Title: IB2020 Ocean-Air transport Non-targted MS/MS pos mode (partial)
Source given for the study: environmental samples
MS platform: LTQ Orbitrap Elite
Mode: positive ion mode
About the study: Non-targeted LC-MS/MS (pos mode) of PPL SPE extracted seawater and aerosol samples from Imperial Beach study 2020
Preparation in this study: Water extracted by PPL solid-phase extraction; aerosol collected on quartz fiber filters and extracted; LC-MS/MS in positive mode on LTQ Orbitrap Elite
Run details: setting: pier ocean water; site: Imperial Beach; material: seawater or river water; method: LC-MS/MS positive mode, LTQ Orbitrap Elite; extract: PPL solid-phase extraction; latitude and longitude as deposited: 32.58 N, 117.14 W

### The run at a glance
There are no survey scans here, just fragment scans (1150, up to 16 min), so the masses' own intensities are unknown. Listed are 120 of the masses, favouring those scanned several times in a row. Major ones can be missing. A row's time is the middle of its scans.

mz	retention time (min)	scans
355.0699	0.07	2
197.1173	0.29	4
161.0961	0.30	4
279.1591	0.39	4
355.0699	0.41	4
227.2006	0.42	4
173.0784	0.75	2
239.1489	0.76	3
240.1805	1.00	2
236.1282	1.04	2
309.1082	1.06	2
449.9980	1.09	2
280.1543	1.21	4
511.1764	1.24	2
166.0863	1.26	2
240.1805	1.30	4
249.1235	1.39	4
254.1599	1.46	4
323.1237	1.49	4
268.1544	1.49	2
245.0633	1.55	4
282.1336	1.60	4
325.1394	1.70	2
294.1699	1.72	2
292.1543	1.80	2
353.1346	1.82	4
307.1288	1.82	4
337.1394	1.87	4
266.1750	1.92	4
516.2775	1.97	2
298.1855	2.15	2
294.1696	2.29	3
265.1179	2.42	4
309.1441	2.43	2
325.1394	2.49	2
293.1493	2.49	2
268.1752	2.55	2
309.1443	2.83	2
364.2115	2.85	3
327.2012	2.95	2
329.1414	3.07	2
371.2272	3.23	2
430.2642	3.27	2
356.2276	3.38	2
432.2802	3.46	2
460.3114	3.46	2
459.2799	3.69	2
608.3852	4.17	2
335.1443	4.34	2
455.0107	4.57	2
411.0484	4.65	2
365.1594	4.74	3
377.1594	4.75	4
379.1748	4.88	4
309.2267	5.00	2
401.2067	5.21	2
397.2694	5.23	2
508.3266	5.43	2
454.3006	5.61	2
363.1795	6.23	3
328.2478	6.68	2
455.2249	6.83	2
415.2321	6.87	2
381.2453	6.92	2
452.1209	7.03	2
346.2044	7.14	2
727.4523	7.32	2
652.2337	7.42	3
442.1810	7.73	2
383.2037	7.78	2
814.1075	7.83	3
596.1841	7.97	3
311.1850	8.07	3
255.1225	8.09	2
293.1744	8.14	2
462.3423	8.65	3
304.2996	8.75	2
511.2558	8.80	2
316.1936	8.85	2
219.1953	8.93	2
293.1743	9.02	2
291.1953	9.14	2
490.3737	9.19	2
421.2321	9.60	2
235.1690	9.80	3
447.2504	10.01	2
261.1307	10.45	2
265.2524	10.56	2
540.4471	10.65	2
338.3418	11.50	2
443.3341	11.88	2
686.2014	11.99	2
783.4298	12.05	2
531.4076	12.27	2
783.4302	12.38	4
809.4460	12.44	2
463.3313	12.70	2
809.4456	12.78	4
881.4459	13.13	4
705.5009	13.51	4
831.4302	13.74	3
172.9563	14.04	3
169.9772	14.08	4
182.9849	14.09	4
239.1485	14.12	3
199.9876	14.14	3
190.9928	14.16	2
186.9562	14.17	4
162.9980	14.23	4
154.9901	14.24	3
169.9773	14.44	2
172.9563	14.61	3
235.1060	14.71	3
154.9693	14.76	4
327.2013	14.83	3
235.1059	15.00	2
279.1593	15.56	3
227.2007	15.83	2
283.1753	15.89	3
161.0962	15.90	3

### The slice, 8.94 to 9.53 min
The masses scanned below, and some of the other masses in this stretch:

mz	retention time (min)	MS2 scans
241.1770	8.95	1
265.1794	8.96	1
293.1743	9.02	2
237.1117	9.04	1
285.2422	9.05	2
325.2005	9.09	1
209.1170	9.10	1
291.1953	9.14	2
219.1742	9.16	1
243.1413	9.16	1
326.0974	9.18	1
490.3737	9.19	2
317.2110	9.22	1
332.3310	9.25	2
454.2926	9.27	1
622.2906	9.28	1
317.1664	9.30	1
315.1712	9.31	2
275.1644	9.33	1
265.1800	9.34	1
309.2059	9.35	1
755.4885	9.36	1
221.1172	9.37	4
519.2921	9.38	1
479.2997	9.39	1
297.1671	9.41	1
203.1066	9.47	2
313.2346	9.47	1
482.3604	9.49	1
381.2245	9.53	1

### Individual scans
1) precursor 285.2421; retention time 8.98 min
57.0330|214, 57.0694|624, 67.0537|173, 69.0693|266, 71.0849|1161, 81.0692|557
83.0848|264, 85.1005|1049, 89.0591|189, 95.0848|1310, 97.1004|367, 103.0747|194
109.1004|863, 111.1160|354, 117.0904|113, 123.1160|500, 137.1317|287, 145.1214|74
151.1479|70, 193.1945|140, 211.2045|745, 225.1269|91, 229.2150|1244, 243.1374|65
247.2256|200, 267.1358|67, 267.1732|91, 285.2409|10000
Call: Composition C17H33O3+; not identified further.
Fragment ions: 285.2409 = precursor; 247.2256 = C14H31O3+ (loss of C3H2); 229.2150 = C14H29O2+ (loss of C3H4O); 211.2045 = C14H27O+ (loss of C3H6O2); 193.1945 = C14H25+ (loss of C3H8O3); 151.1479 = C11H19+; 145.1214 = C8H17O2+; 137.1317 = C10H17+; 123.1160 = C9H15+; 117.0904 = C6H13O2+; 111.1160 = C8H15+; 109.1004 = C8H13+; 103.0747 = C5H11O2+; 97.1004 = C7H13+; 95.0848 = C7H11+; 85.1005 = C6H13+; 83.0848 = C6H11+; 81.0692 = C6H9+; 71.0849 = C5H11+; 69.0693 = C5H9+; 67.0537 = C5H7+; 57.0694 = C4H9+; 57.0330 = C3H5O+

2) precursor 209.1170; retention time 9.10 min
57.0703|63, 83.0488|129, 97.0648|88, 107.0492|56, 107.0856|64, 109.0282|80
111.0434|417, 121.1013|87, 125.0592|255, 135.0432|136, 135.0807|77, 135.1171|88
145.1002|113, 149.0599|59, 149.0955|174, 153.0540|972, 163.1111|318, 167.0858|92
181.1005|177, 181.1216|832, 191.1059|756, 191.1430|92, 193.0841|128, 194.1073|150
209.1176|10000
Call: Composition C12H17O3+; not identified further.
Fragment ions: 209.1176 = precursor; 193.0841 = C11H13O3+ (loss of CH4); 191.1059 = C12H15O2+ (loss of H2O); 181.1216 = C11H17O2+ (loss of CO); 163.1111 = C11H15O+ (loss of CH2O2); 153.0540 = C8H9O3+ (loss of C4H8); 149.0955 = C10H13O+ (loss of C2H4O2); 149.0599 = C9H9O2+ (loss of C3H8O); 145.1002 = C11H13+ (loss of CH2O2 + H2O); 135.1171 = C10H15+ (loss of C2H2O3); 135.0807 = C9H11O+ (loss of C3H6O2); 135.0432 = C8H7O2+ (loss of C4H10O); 125.0592 = C7H9O2+ (loss of C5H8O); 121.1013 = C9H13+ (loss of C3H4O3); 111.0434 = C6H7O2+ (loss of C6H10O); 109.0282 = C6H5O2+; 107.0856 = C8H11+; 107.0492 = C7H7O+; 97.0648 = C6H9O+; 83.0488 = C5H7O+; 57.0703 = C4H9+

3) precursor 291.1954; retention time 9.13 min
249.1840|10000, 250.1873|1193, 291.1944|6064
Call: Composition C18H27O3+; not identified further. This scan alone may not settle the call.
Fragment ions: 291.1944 = precursor; 249.1840 = C16H25O2+ (loss of C2H2O)

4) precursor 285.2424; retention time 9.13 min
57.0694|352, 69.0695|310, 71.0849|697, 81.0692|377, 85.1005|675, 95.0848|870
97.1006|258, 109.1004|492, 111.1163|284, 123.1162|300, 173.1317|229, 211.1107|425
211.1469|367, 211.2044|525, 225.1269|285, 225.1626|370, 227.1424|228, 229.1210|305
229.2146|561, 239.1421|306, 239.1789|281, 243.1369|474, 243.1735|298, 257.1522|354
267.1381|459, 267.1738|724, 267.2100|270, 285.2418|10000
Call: Composition C17H33O3+; not identified further.

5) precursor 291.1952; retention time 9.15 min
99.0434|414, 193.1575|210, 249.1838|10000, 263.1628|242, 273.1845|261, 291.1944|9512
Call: Composition C18H27O3+; not identified further.
Fragment ions: 291.1944 = precursor; 249.1838 = C16H25O2+ (loss of C2H2O); 99.0434 = C5H7O2+

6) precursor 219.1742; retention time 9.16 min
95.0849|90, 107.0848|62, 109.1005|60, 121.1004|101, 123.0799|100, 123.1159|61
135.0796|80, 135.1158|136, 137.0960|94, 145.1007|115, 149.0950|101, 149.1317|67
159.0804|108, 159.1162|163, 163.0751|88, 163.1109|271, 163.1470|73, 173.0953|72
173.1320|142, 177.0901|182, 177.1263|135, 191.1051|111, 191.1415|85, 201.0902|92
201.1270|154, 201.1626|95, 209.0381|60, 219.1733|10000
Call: Composition C15H23O+; not identified further.
Fragment ions: 219.1733 = precursor; 201.1626 = C15H21+ (loss of H2O); 191.1415 = C13H19O+ (loss of C2H4); 177.1263 = C12H17O+ (loss of C3H6); 173.1320 = C13H17+ (loss of C2H6O); 163.1470 = C12H19+ (loss of C3H4O); 163.1109 = C11H15O+ (loss of C4H8); 159.1162 = C12H15+ (loss of C3H8O); 149.1317 = C11H17+ (loss of C4H6O); 149.0950 = C10H13O+ (loss of C5H10); 145.1007 = C11H13+ (loss of C4H10O); 137.0960 = C9H13O+ (loss of C6H10); 135.1158 = C10H15+ (loss of C5H8O); 135.0796 = C9H11O+ (loss of C6H12); 123.1159 = C9H15+ (loss of C6H8O); 123.0799 = C8H11O+ (loss of C7H12); 121.1004 = C9H13+ (loss of C6H10O); 109.1005 = C8H13+; 107.0848 = C8H11+; 95.0849 = C7H11+

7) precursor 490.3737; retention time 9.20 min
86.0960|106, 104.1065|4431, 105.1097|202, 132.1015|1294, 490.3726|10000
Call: Likely LDGCC 16:0, CCCCCCCCCCCCCCCC(=O)OCC(O)COC(OCC[N+](C)(C)C)C(=O)[O-] or a close isomer (C26H51NO7, [M+H]+).
Fragment ions: 490.3726 = precursor; 132.1015 = C6H14NO2+; 104.1065 = C5H14NO+

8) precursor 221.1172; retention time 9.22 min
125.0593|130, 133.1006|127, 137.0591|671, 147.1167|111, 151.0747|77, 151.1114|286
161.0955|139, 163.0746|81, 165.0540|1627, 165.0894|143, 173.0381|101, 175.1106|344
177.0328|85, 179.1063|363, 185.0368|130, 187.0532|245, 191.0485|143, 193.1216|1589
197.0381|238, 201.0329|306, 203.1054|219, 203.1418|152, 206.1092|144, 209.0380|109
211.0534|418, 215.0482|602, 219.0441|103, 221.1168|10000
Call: Composition C13H17O3+; not identified further.
Fragment ions: 221.1168 = precursor; 203.1054 = C13H15O2+ (loss of H2O); 193.1216 = C12H17O2+ (loss of CO); 179.1063 = C11H15O2+ (loss of C2H2O); 175.1106 = C12H15O+ (loss of CH2O2); 165.0894 = C10H13O2+ (loss of C3H4O); 165.0540 = C9H9O3+ (loss of C4H8); 163.0746 = C10H11O2+ (loss of C3H6O); 161.0955 = C11H13O+ (loss of C2H4O2); 151.1114 = C10H15O+ (loss of C3H2O2); 151.0747 = C9H11O2+ (loss of C4H6O); 147.1167 = C11H15+ (loss of C2H2O3); 137.0591 = C8H9O2+ (loss of C5H8O); 133.1006 = C10H13+ (loss of C3H4O3); 125.0593 = C7H9O2+ (loss of C6H8O)

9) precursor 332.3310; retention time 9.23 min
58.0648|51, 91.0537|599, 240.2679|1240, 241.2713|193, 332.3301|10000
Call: [M]+ of C23H42N: Benzyl-dimethyl-tetradecylammonium, CCCCCCCCCCCCCC[N+](C)(C)Cc1ccccc1, or an isomer much like it. Class: Benzene and substituted derivatives.
Fragment ions: 332.3301 = precursor; 240.2679 = C16H34N+ (loss of C7H8); 91.0537 = C7H7+; 58.0648 = C3H8N+

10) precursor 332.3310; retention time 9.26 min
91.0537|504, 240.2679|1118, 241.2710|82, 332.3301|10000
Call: [M]+ of C23H42N: Benzyl-dimethyl-tetradecylammonium, CCCCCCCCCCCCCC[N+](C)(C)Cc1ccccc1, or an isomer much like it. Class: Benzene and substituted derivatives.
Fragment ions: 332.3301 = precursor; 240.2679 = C16H34N+ (loss of C7H8); 91.0537 = C7H7+

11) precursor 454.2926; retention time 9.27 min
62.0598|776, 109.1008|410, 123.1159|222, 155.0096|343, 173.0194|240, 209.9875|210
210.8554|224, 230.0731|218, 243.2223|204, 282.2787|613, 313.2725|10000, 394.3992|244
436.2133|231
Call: LPE 16:0, C21H44NO7P, [M+H]+; lysophosphatidylethanolamine by its class-specific fragments.
Fragment ions: 313.2725 = C19H37O3+; 282.2787 = C18H36NO+; 109.1008 = C8H13+; 62.0598 = C2H8NO+

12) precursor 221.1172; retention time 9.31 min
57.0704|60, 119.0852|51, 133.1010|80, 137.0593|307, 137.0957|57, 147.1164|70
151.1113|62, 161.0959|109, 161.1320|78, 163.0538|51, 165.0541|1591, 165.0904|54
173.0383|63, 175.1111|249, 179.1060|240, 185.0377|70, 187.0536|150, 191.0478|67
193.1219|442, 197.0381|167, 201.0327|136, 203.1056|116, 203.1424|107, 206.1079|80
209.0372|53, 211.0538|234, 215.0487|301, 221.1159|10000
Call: Composition C13H17O3+; not identified further.
Fragment ions: 221.1159 = precursor; 203.1056 = C13H15O2+ (loss of H2O); 193.1219 = C12H17O2+ (loss of CO); 179.1060 = C11H15O2+ (loss of C2H2O); 175.1111 = C12H15O+ (loss of CH2O2); 165.0541 = C9H9O3+ (loss of C4H8); 161.0959 = C11H13O+ (loss of C2H4O2); 147.1164 = C11H15+ (loss of C2H2O3); 137.0593 = C8H9O2+ (loss of C5H8O); 133.1010 = C10H13+ (loss of C3H4O3)

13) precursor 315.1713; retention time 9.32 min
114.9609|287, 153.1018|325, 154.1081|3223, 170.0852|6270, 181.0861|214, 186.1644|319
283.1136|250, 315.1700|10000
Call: Small ions: 154.1081 C6H12N5+, 153.1018 C8H13N2O+.

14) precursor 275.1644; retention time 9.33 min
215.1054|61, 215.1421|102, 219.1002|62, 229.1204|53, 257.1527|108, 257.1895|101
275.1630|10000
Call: Composition C17H23O3+; not identified further.
Fragment ions: 275.1630 = precursor; 257.1527 = C17H21O2+ (loss of H2O); 229.1204 = C15H17O2+ (loss of C2H6O); 219.1002 = C13H15O3+ (loss of C4H8); 215.1421 = C15H19O+ (loss of C2H4O2); 215.1054 = C14H15O2+ (loss of C3H8O)

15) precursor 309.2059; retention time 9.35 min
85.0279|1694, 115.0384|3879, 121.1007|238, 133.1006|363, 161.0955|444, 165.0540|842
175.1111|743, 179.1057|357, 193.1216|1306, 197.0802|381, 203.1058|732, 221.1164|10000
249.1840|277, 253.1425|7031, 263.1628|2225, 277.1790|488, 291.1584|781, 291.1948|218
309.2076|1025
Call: Composition C18H29O4+; not identified further.
Fragment ions: 309.2076 = precursor; 277.1790 = C17H25O3+ (loss of CH4O); 263.1628 = C16H23O3+ (loss of C2H6O); 253.1425 = C14H21O4+ (loss of C4H8); 221.1164 = C13H17O3+ (loss of C5H12O); 193.1216 = C12H17O2+; 175.1111 = C12H15O+; 165.0540 = C9H9O3+; 161.0955 = C11H13O+; 115.0384 = C5H7O3+; 85.0279 = C4H5O2+

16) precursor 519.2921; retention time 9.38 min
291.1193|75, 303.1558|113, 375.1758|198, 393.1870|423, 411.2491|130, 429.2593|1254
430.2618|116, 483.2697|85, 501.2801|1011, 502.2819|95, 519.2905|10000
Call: C27H44NaO8+; most likely C27H44O8 as [M+Na]+. No structure assigned.
Fragment ions: 519.2905 = precursor; 501.2801 = C27H42NaO7+ (loss of H2O); 429.2593 = C24H38NaO5+ (loss of C3H6O3); 411.2491 = C24H36NaO4+; 393.1870 = C19H30NaO7+; 375.1758 = C19H28NaO6+; 303.1558 = C16H24NaO4+; 291.1193 = C14H20NaO5+

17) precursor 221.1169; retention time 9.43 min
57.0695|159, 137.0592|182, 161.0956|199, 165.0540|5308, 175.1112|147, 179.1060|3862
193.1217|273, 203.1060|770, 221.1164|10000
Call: Composition C13H17O3+; not identified further.
Fragment ions: 221.1164 = precursor; 203.1060 = C13H15O2+ (loss of H2O); 193.1217 = C12H17O2+ (loss of CO); 179.1060 = C11H15O2+ (loss of C2H2O); 165.0540 = C9H9O3+ (loss of C4H8)

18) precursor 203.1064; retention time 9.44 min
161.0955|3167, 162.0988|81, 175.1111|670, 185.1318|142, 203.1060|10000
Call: Composition C13H15O2+; not identified further.
Fragment ions: 203.1060 = precursor; 175.1111 = C12H15O+ (loss of CO); 161.0955 = C11H13O+ (loss of C2H2O)

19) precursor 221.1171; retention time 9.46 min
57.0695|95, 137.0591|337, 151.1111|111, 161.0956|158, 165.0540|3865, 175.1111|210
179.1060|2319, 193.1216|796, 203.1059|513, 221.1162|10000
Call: Composition C13H17O3+; not identified further.
Fragment ions: 221.1162 = precursor; 203.1059 = C13H15O2+ (loss of H2O); 193.1216 = C12H17O2+ (loss of CO); 179.1060 = C11H15O2+ (loss of C2H2O); 175.1111 = C12H15O+ (loss of CH2O2); 165.0540 = C9H9O3+ (loss of C4H8); 161.0956 = C11H13O+ (loss of C2H4O2); 137.0591 = C8H9O2+ (loss of C5H8O)

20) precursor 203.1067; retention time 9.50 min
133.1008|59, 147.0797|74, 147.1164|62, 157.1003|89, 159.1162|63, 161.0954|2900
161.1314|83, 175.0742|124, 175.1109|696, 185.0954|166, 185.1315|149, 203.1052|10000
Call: Composition C13H15O2+; not identified further.
Fragment ions: 203.1052 = precursor; 185.0954 = C13H13O+ (loss of H2O); 175.1109 = C12H15O+ (loss of CO); 175.0742 = C11H11O2+ (loss of C2H4); 161.0954 = C11H13O+ (loss of C2H2O)

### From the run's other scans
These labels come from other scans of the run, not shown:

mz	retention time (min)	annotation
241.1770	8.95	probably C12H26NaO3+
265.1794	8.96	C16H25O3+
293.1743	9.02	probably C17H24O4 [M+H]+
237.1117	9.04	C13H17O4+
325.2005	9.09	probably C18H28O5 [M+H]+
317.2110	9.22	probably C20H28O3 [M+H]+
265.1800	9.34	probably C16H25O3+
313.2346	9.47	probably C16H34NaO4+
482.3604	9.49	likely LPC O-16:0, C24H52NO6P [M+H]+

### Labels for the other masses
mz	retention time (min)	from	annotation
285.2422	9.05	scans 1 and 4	C17H33O3+
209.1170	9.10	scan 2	C12H17O3+
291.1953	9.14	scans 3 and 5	probably C18H27O3+
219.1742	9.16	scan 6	C15H23O+
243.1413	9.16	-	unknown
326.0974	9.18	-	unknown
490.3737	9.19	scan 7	likely LDGCC 16:0 or an isomer, C26H51NO7 [M+H]+
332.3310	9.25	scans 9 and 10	Benzyl-dimethyl-tetradecylammonium or an isomer, C23H42N [M]+, usually a lab contaminant
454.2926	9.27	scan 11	LPE 16:0, C21H44NO7P [M+H]+
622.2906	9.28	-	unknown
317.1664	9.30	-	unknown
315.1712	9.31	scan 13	unknown
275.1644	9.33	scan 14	C17H23O3+
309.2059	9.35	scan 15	C18H29O4+
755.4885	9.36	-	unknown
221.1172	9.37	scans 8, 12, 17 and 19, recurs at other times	C13H17O3+ (perhaps background, or a peak's tail)
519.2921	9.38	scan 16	probably C27H44O8 [M+Na]+
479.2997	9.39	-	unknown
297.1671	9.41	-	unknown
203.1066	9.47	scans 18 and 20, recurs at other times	C13H15O2+ (perhaps background, or a peak's tail)
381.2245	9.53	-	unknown